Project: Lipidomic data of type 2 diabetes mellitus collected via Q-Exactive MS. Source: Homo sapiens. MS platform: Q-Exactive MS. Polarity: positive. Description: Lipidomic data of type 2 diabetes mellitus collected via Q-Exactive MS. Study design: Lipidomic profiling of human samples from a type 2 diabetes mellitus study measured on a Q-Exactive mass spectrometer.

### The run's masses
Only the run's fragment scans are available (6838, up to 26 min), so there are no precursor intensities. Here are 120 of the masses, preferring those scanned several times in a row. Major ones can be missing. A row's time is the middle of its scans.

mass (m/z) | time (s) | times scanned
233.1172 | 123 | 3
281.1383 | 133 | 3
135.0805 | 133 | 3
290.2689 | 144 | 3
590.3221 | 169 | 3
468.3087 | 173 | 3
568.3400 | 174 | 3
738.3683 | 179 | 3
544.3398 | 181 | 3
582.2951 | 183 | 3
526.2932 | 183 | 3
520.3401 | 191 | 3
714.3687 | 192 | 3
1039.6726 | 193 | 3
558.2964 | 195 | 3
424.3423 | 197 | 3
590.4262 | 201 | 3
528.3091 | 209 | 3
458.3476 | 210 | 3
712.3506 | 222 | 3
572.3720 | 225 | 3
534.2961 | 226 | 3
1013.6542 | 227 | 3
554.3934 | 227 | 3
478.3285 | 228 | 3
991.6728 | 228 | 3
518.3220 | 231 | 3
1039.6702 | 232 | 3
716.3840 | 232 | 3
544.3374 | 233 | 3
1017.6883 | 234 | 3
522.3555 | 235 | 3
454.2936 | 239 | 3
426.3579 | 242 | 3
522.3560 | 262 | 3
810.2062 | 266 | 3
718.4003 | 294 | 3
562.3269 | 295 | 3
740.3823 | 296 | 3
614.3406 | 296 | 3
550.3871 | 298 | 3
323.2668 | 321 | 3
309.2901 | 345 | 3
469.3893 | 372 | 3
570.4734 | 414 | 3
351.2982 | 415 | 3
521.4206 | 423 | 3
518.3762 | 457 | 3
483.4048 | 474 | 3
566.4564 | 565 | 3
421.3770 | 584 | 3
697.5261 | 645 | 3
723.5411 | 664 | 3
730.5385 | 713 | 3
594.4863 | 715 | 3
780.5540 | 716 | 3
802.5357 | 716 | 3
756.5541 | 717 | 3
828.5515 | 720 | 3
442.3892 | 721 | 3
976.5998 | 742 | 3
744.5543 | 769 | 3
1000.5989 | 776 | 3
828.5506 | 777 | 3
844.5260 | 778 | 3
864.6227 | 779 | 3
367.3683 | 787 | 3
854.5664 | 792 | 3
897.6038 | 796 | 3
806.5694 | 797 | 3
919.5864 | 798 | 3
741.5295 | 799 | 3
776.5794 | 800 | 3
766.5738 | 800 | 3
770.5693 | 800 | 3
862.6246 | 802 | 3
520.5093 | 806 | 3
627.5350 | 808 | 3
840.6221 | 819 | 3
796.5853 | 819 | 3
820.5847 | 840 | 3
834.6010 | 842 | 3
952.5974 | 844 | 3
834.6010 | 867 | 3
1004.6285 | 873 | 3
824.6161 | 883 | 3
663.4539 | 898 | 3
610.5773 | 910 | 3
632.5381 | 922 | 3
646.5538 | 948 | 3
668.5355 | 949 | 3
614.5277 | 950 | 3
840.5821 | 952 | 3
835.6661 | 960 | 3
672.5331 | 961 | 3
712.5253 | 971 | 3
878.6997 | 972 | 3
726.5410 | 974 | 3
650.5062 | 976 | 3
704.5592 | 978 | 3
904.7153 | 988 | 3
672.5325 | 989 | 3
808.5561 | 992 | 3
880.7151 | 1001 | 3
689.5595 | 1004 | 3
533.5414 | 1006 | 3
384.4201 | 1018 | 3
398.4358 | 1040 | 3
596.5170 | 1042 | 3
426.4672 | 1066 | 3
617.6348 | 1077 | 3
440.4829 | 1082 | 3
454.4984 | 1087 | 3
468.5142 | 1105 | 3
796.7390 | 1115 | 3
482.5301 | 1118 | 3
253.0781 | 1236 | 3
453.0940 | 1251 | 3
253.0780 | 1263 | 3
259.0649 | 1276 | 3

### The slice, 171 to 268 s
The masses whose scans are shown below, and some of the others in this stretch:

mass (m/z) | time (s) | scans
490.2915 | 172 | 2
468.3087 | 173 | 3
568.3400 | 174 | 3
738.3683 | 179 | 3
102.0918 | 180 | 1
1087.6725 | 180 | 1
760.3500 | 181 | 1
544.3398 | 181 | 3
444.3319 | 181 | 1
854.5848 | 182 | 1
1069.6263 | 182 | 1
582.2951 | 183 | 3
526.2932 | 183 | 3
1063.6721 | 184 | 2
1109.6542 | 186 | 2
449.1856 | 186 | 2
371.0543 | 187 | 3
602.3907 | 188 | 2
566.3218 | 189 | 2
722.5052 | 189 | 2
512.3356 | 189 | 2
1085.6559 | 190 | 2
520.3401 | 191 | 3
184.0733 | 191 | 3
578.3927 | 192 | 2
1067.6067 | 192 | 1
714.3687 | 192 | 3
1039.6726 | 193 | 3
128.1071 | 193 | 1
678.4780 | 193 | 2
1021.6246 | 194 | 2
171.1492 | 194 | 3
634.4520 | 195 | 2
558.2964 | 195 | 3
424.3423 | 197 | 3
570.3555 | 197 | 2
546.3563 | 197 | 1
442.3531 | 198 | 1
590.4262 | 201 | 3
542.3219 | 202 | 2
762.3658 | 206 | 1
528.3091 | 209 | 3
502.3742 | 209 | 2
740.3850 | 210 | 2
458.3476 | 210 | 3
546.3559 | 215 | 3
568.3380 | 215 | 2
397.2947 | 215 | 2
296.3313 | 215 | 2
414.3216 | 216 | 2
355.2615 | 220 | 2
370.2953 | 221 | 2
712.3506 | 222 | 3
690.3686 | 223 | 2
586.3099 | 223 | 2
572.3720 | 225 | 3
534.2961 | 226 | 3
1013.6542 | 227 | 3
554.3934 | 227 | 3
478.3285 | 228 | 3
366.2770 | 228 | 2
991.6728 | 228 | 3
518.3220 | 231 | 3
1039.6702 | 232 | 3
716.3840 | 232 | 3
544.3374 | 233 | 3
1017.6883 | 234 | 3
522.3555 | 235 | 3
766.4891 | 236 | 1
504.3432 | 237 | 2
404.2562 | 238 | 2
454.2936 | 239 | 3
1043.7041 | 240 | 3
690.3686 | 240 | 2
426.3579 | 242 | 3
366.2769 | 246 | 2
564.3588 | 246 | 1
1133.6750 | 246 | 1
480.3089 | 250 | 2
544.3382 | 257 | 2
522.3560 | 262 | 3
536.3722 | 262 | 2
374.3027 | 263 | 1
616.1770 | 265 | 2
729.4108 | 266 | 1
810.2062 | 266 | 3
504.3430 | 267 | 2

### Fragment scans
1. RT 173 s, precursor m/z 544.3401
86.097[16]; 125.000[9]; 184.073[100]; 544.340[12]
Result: Lipid: LPC 20:4 (C28H50NO7P, [M+H]+).
Peak formulas, by exact mass: 86.097 C5H12N+ | 125.000 C2H6O4P+ | 184.073 C5H15NO4P+ | 544.340 C28H51NO7P+ (precursor)

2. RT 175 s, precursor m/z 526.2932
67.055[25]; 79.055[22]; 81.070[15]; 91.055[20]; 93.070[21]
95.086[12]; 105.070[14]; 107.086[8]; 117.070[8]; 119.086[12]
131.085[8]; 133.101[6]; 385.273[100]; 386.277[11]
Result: Fragments are those of a lysophosphatidylethanolamine. Mass fits LPE 22:6, C27H44NO7P, as [M+H]+.
Peak formulas, by exact mass: 67.055 C5H7+ | 79.055 C6H7+ | 81.070 C6H9+ | 91.055 C7H7+ | 93.070 C7H9+ | 95.086 C7H11+ | 105.070 C8H9+ | 107.086 C8H11+ | 117.070 C9H9+ | 119.086 C9H11+ | 131.085 C10H11+ | 133.101 C10H13+

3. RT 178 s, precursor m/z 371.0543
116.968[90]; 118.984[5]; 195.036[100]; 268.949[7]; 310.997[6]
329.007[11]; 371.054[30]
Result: Likely metal adduct ion. (p = 0.78)

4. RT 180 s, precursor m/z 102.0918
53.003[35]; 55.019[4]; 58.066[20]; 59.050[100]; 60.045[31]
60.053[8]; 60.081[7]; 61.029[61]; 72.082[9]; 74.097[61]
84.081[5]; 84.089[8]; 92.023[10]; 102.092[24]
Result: Ion formula probably C5H12NO+. Possibly formed in the source. (p = 0.90).
Peak formulas, by exact mass: 55.019 C3H3O+ | 58.066 C3H8N+ (C2H4O lost) | 59.050 C3H7O+ (C2H5N lost) | 60.045 C2H6NO+ (C3H6 lost) | 60.081 C3H10N+ (C2H2O lost) | 72.082 C4H10N+ (CH2O lost) | 74.097 C4H12N+ (CO lost) | 84.081 C5H10N+ (H2O lost) | 102.092 C5H12NO+ (precursor)

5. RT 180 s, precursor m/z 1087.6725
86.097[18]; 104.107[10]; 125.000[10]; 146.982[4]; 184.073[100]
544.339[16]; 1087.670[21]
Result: Comes out with scan 1, and together they fit one molecule, C28H50NO7P, as [M+H]+ there and [2M+H]+ here. So this ion is probably C56H101N2O14P2+.
Peak formulas, by exact mass: 86.097 C5H12N+ | 104.107 C5H14NO+ | 125.000 C2H6O4P+ | 184.073 C5H15NO4P+ | 1087.670 C56H101N2O14P2+ (precursor)

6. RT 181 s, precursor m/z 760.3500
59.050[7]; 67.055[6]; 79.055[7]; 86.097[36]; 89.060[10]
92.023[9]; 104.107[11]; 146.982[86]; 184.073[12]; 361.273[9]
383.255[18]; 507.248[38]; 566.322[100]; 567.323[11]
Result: Low-mass fragments fit 104.107 C5H14NO+, 89.060 C4H9O2+, 86.097 C5H12N+, 79.055 C6H7+, 67.055 C5H7+.

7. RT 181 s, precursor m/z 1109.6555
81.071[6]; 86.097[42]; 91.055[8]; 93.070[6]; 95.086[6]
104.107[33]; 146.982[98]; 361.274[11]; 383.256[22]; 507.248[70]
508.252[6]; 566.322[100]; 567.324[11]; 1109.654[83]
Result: Appears at about the same time as scan 1, and the two masses fit one molecule, C28H50NO7P, as [M+H]+ there and [2M+Na]+ here. That would make the ion C56H100N2NaO14P2+.
Peak formulas, by exact mass: 81.071 C6H9+ | 86.097 C5H12N+ | 91.055 C7H7+ | 93.070 C7H9+ | 95.086 C7H11+ | 104.107 C5H14NO+ | 146.982 C2H5NaO4P+ | 361.274 C21H38NaO3+ | 383.256 C20H35N2O5+ | 1109.654 C56H100N2NaO14P2+ (precursor)

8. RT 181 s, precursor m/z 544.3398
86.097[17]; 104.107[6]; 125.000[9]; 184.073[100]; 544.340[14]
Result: Level 3: LPC 20:4 | C28H50NO7P | [M+H]+. The chain is known only by its carbons and double bonds.
Peak formulas, by exact mass: 86.097 C5H12N+ | 104.107 C5H14NO+ | 125.000 C2H6O4P+ | 184.073 C5H15NO4P+ | 544.340 C28H51NO7P+ (precursor)

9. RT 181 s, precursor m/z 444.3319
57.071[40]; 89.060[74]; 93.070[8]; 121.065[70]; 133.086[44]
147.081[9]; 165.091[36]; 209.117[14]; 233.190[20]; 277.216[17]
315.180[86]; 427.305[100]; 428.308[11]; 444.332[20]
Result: The ion is C24H46NO6+. (p = 1.00).
Peak formulas, by exact mass: 57.071 C4H9+ | 93.070 C7H9+ | 121.065 C8H9O+ | 147.081 C10H11O+ | 165.091 C10H13O2+ | 209.117 C12H17O3+ | 444.332 C24H46NO6+ (precursor)

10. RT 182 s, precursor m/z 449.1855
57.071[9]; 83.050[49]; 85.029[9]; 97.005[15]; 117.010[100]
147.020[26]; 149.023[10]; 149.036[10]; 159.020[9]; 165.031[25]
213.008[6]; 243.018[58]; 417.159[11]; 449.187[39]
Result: Ion formula probably C20H35O7P2+. (p = 0.58).
Peak formulas, by exact mass: 57.071 C4H9+ | 83.050 C5H7O+ | 85.029 C4H5O2+ | 97.005 CH6O3P+ | 147.020 C5H8O3P+ | 149.023 C8H5O3+ | 149.036 C5H10O3P+ | 159.020 C6H8O3P+ | 165.031 C5H10O4P+ | 213.008 C5H11O5P2+ | 417.159 C19H31O6P2+ (CH4O lost) | 449.187 C20H35O7P2+ (precursor)

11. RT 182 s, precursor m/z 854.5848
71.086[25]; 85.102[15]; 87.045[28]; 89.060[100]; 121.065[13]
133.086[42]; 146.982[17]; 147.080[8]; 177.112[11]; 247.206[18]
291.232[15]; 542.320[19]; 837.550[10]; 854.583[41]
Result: [M+NH4]+ of C43H80O15; a weak lead is CCCCCCCCCc1ccc(OCCOCCOCCOCCOCCOCCOCCOCCOCCOCCOCCOCCOCCOCCO)cc1 or something close to it. (p = 0.52).
Peak formulas, by exact mass: 71.086 C5H11+ | 85.102 C6H13+ | 87.045 C4H7O2+ | 89.060 C4H9O2+ | 121.065 C8H9O+ | 133.086 C6H13O3+ | 147.080 C10H11O+ | 177.112 C8H17O4+ | 247.206 C17H27O+ | 291.232 C19H31O2+ | 542.320 C24H48NO12+ | 854.583 C43H84NO15+ (precursor)
Structure candidates for C43H80O15 [M+NH4]+, most likely first: CCCCCCCCCc1ccc(OCCOCCOCCOCCOCCOCCOCCOCCOCCOCCOCCOCCOCCOCCO)cc1: 0.33 | CCC(C)CCC(CC)c1ccc(OCCOCCOCCOCCOCCOCCOCCOCCOCCOCCOCCOCCOCCOCCO)cc1: 0.06 | CCCCCCC(C)(C)c1ccc(OCCOCCOCCOCCOCCOCCOCCOCCOCCOCCOCCOCCOCCOCCO)cc1: 0.04 | not listed: 0.57

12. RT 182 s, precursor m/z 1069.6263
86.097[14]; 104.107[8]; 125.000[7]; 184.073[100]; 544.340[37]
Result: Low-mass fragments fit 104.107 C5H14NO+, 86.097 C5H12N+.

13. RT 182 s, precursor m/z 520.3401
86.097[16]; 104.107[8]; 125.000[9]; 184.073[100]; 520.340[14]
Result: lysophosphatidylcholine; LPC 18:2; C26H50NO7P; [M+H]+.
Peak formulas, by exact mass: 86.097 C5H12N+ | 104.107 C5H14NO+ | 125.000 C2H6O4P+ | 184.073 C5H15NO4P+ | 520.340 C26H51NO7P+ (precursor)

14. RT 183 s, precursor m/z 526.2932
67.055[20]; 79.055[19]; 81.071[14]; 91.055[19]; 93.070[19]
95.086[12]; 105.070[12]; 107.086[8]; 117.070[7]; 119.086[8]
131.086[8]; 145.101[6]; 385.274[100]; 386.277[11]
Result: [M+H]+ of LPE 22:6, C27H44NO7P (rule-based lipid annotation). The chain is known only by its carbons and double bonds.
Peak formulas, by exact mass: 67.055 C5H7+ | 79.055 C6H7+ | 81.071 C6H9+ | 91.055 C7H7+ | 93.070 C7H9+ | 95.086 C7H11+ | 105.070 C8H9+ | 107.086 C8H11+ | 117.070 C9H9+ | 119.086 C9H11+ | 131.086 C10H11+ | 145.101 C11H13+

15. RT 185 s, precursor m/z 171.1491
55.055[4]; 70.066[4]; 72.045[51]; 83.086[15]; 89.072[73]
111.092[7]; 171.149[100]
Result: C9H19N2O+; most likely C9H18N2O as [M+H]+. No structure assigned. (p = 0.92).
Peak formulas, by exact mass: 55.055 C4H7+ (C5H12N2O lost) | 70.066 C4H8N+ (C5H11NO lost) | 72.045 C3H6NO+ (C6H13N lost) | 83.086 C6H11+ (C3H8N2O lost) | 89.072 C3H9N2O+ (C6H10 lost) | 111.092 C6H11N2+ (C3H8O lost) | 171.149 C9H19N2O+ (precursor)
Structure candidates for C9H18N2O [M+H]+, most likely first: 3-Cyclohexyl-1,1-dimethylurea, CN(C)C(=O)NC1CCCCC1: 0.28 | not listed: 0.72

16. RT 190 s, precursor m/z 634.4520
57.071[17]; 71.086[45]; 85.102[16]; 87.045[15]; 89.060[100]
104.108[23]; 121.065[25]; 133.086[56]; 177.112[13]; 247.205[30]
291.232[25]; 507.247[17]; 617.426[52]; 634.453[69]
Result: The ion is C33H64NO10+. (p = 1.00).
Peak formulas, by exact mass: 57.071 C4H9+ | 71.086 C5H11+ | 85.102 C6H13+ | 87.045 C4H7O2+ | 89.060 C4H9O2+ | 121.065 C8H9O+ | 133.086 C6H13O3+ | 177.112 C8H17O4+ | 291.232 C19H31O2+ | 634.453 C33H64NO10+ (precursor)

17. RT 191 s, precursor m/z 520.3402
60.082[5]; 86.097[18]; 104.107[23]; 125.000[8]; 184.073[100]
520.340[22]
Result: Fragments are those of a lysophosphatidylcholine. Mass fits LPC 18:2, C26H50NO7P, as [M+H]+. Double-bond position and branching are not determined.
Peak formulas, by exact mass: 60.082 C3H10N+ | 86.097 C5H12N+ | 104.107 C5H14NO+ | 125.000 C2H6O4P+ | 184.073 C5H15NO4P+ | 520.340 C26H51NO7P+ (precursor)

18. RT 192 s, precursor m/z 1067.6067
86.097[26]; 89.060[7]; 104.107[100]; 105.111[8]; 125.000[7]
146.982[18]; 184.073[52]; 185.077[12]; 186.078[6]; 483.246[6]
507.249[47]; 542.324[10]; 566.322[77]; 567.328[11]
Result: Low-mass fragments fit 104.107 C5H14NO+, 89.060 C4H9O2+, 86.097 C5H12N+. Commonly read as 104.107 (choline), though other structures fit.

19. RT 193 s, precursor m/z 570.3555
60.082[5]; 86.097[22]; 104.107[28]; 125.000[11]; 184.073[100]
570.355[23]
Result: Fragments are those of a lysophosphatidylcholine. Mass fits LPC 22:5, C30H52NO7P, as [M+H]+. The chain is known only by its carbons and double bonds.
Peak formulas, by exact mass: 60.082 C3H10N+ | 86.097 C5H12N+ | 104.107 C5H14NO+ | 125.000 C2H6O4P+ | 184.073 C5H15NO4P+ | 570.355 C30H53NO7P+ (precursor)

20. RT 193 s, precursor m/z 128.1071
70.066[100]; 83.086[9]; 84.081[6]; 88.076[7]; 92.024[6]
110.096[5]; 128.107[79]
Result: The ion is C7H14NO+. (p = 0.99).
Peak formulas, by exact mass: 70.066 C4H8N+ (C3H6O lost) | 83.086 C6H11+ (CH3NO lost) | 84.081 C5H10N+ (C2H4O lost) | 88.076 C4H10NO+ (C3H4 lost) | 110.096 C7H12N+ (H2O lost) | 128.107 C7H14NO+ (precursor)

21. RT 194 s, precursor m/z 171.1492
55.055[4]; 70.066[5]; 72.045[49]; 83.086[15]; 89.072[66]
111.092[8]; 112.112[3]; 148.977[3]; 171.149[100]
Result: C9H19N2O+; most likely C9H18N2O as [M+H]+. No structure assigned. (p = 0.92).
Peak formulas, by exact mass: 55.055 C4H7+ (C5H12N2O lost) | 70.066 C4H8N+ (C5H11NO lost) | 72.045 C3H6NO+ (C6H13N lost) | 83.086 C6H11+ (C3H8N2O lost) | 89.072 C3H9N2O+ (C6H10 lost) | 111.092 C6H11N2+ (C3H8O lost) | 112.112 C7H14N+ (C2H5NO lost) | 171.149 C9H19N2O+ (precursor)
Structure candidates for C9H18N2O [M+H]+, most likely first: 3-Cyclohexyl-1,1-dimethylurea, CN(C)C(=O)NC1CCCCC1: 0.28 | not listed: 0.72

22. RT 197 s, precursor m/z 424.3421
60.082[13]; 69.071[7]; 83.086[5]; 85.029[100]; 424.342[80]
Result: The ion is C25H46NO4+. (p = 1.00).
Peak formulas, by exact mass: 60.082 C3H10N+ | 69.071 C5H9+ | 83.086 C6H11+ | 85.029 C4H5O2+ | 424.342 C25H46NO4+ (precursor)

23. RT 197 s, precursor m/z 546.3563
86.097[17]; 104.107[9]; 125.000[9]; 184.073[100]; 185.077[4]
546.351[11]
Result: [M+H]+ of LPC 20:3, C28H52NO7P (rule-based lipid annotation).
Peak formulas, by exact mass: 86.097 C5H12N+ | 104.107 C5H14NO+ | 125.000 C2H6O4P+ | 184.073 C5H15NO4P+

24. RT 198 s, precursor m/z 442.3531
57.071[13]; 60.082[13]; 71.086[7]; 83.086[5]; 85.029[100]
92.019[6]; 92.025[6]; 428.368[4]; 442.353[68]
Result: CAR 18:1;O, C25H47NO5, [M+H]+; acylcarnitine by its class-specific fragments. The places of the oxygens and of any double bond are not determined.
Peak formulas, by exact mass: 57.071 C4H9+ | 60.082 C3H10N+ | 71.086 C5H11+ | 83.086 C6H11+ | 85.029 C4H5O2+ | 442.353 C25H48NO5+ (precursor)

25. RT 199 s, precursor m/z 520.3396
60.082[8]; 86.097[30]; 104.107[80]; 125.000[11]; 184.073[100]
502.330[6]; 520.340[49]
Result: Lipid: LPC 18:2 (C26H50NO7P, [M+H]+). The chain is known only by its carbons and double bonds.
Peak formulas, by exact mass: 60.082 C3H10N+ | 86.097 C5H12N+ | 104.107 C5H14NO+ | 125.000 C2H6O4P+ | 184.073 C5H15NO4P+ | 502.330 C26H49NO6P+ (H2O lost) | 520.340 C26H51NO7P+ (precursor)

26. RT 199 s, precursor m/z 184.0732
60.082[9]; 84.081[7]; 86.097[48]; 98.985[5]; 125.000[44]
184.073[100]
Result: The ion is C5H15NO4P+. (p = 1.00).
Peak formulas, by exact mass: 60.082 C3H10N+ (C2H5O4P lost) | 84.081 C5H10N+ | 86.097 C5H12N+ (H3PO4 lost) | 98.985 H4O4P+ (C5H11N lost) | 125.000 C2H6O4P+ (C3H9N lost) | 184.073 C5H15NO4P+ (precursor)

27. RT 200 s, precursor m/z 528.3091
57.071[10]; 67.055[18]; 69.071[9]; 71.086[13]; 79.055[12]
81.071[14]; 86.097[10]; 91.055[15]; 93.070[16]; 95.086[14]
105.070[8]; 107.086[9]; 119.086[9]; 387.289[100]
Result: Lipid: LPE 22:5 (C27H46NO7P, [M+H]+). The chain is known only by its carbons and double bonds.
Peak formulas, by exact mass: 57.071 C4H9+ | 67.055 C5H7+ | 69.071 C5H9+ | 71.086 C5H11+ | 79.055 C6H7+ | 81.071 C6H9+ | 91.055 C7H7+ | 93.070 C7H9+ | 95.086 C7H11+ | 105.070 C8H9+ | 107.086 C8H11+ | 119.086 C9H11+

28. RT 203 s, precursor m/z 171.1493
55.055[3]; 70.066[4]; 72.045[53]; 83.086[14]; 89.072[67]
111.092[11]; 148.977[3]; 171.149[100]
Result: C9H19N2O+; most likely C9H18N2O as [M+H]+. No structure assigned. (p = 0.92).
Peak formulas, by exact mass: 55.055 C4H7+ (C5H12N2O lost) | 70.066 C4H8N+ (C5H11NO lost) | 72.045 C3H6NO+ (C6H13N lost) | 83.086 C6H11+ (C3H8N2O lost) | 89.072 C3H9N2O+ (C6H10 lost) | 111.092 C6H11N2+ (C3H8O lost) | 171.149 C9H19N2O+ (precursor)
Structure candidates for C9H18N2O [M+H]+, most likely first: 3-Cyclohexyl-1,1-dimethylurea, CN(C)C(=O)NC1CCCCC1: 0.28 | not listed: 0.72

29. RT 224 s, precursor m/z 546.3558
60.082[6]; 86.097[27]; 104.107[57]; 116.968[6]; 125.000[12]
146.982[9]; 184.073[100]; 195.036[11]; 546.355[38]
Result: Probably LPC 20:3, C28H52NO7P, as [M+H]+. (p = 0.70).
Peak formulas, by exact mass: 60.082 C3H10N+ | 86.097 C5H12N+ | 104.107 C5H14NO+ | 125.000 C2H6O4P+ | 184.073 C5H15NO4P+ | 546.355 C28H53NO7P+ (precursor)

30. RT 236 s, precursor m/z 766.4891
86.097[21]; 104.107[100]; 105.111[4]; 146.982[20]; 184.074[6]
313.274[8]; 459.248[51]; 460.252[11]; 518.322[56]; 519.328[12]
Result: Low-mass fragments fit 104.107 C5H14NO+, 86.097 C5H12N+. Commonly read as 104.107 (choline), though other structures fit.

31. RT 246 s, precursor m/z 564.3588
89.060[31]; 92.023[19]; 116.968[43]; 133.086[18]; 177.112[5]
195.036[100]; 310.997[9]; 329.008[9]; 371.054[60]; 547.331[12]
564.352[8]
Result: The ion is C24H54NO13+. This scan alone may not settle the call.

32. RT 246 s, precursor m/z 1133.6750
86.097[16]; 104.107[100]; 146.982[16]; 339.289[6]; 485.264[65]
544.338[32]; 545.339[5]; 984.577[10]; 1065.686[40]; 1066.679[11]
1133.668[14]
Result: Low-mass fragments fit 104.107 C5H14NO+, 86.097 C5H12N+. Commonly read as 104.107 (choline), 86.097 (leucine or isoleucine immonium), though other structures fit.

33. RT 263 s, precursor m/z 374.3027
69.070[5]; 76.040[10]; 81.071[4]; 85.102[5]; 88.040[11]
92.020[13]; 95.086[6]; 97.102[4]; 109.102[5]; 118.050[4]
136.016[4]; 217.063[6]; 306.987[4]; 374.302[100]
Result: Low-mass fragments fit 118.050 C4H8NO3+, 109.102 C8H13+, 97.102 C7H13+, 95.086 C7H11+, 88.040 C3H6NO2+, 81.071 C6H9+, 76.040 C2H6NO2+, 69.070 C5H9+.

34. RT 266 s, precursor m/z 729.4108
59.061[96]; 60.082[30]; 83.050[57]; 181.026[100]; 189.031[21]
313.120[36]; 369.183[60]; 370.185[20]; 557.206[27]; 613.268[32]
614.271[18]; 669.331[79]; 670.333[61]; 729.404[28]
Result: Low-mass fragments fit 83.050 C5H7O+.

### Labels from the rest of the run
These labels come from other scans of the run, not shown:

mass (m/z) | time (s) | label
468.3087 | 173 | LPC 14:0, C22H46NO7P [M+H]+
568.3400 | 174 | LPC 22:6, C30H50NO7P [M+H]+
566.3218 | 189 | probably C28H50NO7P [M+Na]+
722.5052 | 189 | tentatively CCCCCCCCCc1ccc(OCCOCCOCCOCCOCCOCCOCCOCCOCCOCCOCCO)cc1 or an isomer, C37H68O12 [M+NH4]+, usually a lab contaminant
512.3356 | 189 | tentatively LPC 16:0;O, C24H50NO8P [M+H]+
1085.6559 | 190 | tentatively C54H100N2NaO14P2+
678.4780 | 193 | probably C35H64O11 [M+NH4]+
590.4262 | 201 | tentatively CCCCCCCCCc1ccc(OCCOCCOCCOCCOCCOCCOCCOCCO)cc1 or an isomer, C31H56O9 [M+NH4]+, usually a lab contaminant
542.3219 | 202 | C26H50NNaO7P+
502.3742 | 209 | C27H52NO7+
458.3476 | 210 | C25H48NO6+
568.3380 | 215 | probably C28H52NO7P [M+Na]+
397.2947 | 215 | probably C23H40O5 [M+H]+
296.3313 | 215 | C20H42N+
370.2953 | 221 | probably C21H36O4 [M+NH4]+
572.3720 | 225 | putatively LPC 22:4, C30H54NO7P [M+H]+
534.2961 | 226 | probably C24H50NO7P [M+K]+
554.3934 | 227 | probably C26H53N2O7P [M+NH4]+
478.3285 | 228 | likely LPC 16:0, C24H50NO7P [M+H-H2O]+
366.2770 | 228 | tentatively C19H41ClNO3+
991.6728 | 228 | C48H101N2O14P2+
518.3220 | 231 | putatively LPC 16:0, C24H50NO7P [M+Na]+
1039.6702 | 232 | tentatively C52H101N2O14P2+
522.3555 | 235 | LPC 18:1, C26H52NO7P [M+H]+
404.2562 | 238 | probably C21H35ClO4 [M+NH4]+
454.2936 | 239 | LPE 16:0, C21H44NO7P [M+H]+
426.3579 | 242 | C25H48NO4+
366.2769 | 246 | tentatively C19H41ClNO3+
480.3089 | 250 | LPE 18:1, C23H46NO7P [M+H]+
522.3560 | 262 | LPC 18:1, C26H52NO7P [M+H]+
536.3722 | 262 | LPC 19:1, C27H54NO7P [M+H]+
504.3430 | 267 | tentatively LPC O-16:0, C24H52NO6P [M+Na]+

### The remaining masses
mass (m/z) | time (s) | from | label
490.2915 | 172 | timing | probably [M+Na]+ of the molecule that gives 468.3087 (LPC 14:0)
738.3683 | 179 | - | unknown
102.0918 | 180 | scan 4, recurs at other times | tentatively C5H12NO+ (perhaps background, or a peak's tail)
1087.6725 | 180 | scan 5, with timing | probably [2M+H]+ of the molecule that gives 544.3398 (LPC 20:4)
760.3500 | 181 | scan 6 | unknown
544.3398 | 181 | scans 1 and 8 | LPC 20:4, C28H50NO7P [M+H]+
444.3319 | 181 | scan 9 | C24H46NO6+
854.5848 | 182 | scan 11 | tentatively CCCCCCCCCc1ccc(OCCOCCOCCOCCOCCOCCOCCOCCOCCOCCOCCOCCOCCOCCO)cc1 or an isomer, C43H80O15 [M+NH4]+, usually a lab contaminant
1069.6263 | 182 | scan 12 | unknown
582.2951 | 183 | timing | probably [M+K]+ of the molecule that gives 544.3398 (LPC 20:4)
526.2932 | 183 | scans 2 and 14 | LPE 22:6, C27H44NO7P [M+H]+
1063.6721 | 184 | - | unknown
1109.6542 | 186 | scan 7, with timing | probably [2M+Na]+ of the molecule that gives 544.3398 (LPC 20:4)
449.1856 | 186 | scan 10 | tentatively C20H35O7P2+
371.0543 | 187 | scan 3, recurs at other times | probably a metal adduct ion (perhaps background, or a peak's tail)
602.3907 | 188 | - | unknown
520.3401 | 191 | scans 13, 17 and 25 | LPC 18:2, C26H50NO7P [M+H]+
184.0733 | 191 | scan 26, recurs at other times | C5H15NO4P+ (perhaps background, or a peak's tail)
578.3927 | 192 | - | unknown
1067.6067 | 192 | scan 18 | unknown
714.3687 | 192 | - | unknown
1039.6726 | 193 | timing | probably [2M+H]+ of the molecule that gives 520.3401 (LPC 18:2)
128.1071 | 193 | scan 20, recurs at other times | C7H14NO+ (perhaps background, or a peak's tail)
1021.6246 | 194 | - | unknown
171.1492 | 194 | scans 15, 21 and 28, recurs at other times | probably C9H18N2O [M+H]+ (perhaps background, or a peak's tail)
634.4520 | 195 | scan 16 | C33H64NO10+
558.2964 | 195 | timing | probably [M+K]+ of the molecule that gives 520.3401 (LPC 18:2)
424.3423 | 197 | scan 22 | C25H46NO4+
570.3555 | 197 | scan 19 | LPC 22:5, C30H52NO7P [M+H]+
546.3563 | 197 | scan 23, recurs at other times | LPC 20:3, C28H52NO7P [M+H]+ (perhaps background, or a peak's tail)
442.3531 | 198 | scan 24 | CAR 18:1;O, C25H47NO5 [M+H]+
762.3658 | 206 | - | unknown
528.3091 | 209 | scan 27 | LPE 22:5, C27H46NO7P [M+H]+
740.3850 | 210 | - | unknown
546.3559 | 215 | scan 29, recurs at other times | likely LPC 20:3, C28H52NO7P [M+H]+ (perhaps background, or a peak's tail)
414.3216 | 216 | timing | probably [M+NH4]+ of the molecule that gives 397.2947 (C23H40O5)
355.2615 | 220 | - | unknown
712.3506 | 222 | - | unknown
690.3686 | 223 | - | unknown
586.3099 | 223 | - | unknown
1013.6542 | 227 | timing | probably [2M+Na]+ of the molecule that gives 518.3220 (putatively LPC 16:0)
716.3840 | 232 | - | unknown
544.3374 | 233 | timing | probably [M+Na]+ of the molecule that gives 522.3555 (LPC 18:1)
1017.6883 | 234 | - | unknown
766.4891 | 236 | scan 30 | unknown
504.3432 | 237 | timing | probably [M+H-H2O]+ of the molecule that gives 522.3555 (LPC 18:1)
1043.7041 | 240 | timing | probably [2M+H]+ of the molecule that gives 522.3555 (LPC 18:1)
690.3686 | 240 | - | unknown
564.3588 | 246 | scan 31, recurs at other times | probably C24H54NO13+ (perhaps background, or a peak's tail)
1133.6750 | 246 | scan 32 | unknown
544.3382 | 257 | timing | probably [M+Na]+ of the molecule that gives 522.3560 (LPC 18:1)
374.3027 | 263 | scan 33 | unknown
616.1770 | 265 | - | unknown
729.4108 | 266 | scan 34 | unknown
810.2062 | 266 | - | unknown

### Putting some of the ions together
- At 173 s, 2 masses probably come from one molecule, LPC 14:0 (C22H46NO7P): 468.3087 [M+H]+ and 490.2915 [M+Na]+.
- At 181 s, 4 masses probably come from one molecule, LPC 20:4 (C28H50NO7P): 544.3398 [M+H]+, 582.2951 [M+K]+, 1087.6725 [2M+H]+ and 1109.6542 [2M+Na]+.
- At 191 s, 3 masses probably come from one molecule, LPC 18:2 (C26H50NO7P): 520.3401 [M+H]+, 558.2964 [M+K]+ and 1039.6726 [2M+H]+.
- At 215 s, 2 masses probably come from one molecule, C23H40O5: 397.2947 [M+H]+ and 414.3216 [M+NH4]+.
- At 231 s, 2 masses probably come from one molecule, putatively LPC 16:0 (C24H50NO7P): 518.3220 [M+Na]+ and 1013.6542 [2M+Na]+.
- At 235 s, 4 masses probably come from one molecule, LPC 18:1 (C26H52NO7P): 522.3555 [M+H]+, 544.3374 [M+Na]+, 504.3432 [M+H-H2O]+ and 1043.7041 [2M+H]+.
- At 262 s, 2 masses probably come from one molecule, LPC 18:1 (C26H52NO7P): 522.3560 [M+H]+ and 544.3382 [M+Na]+.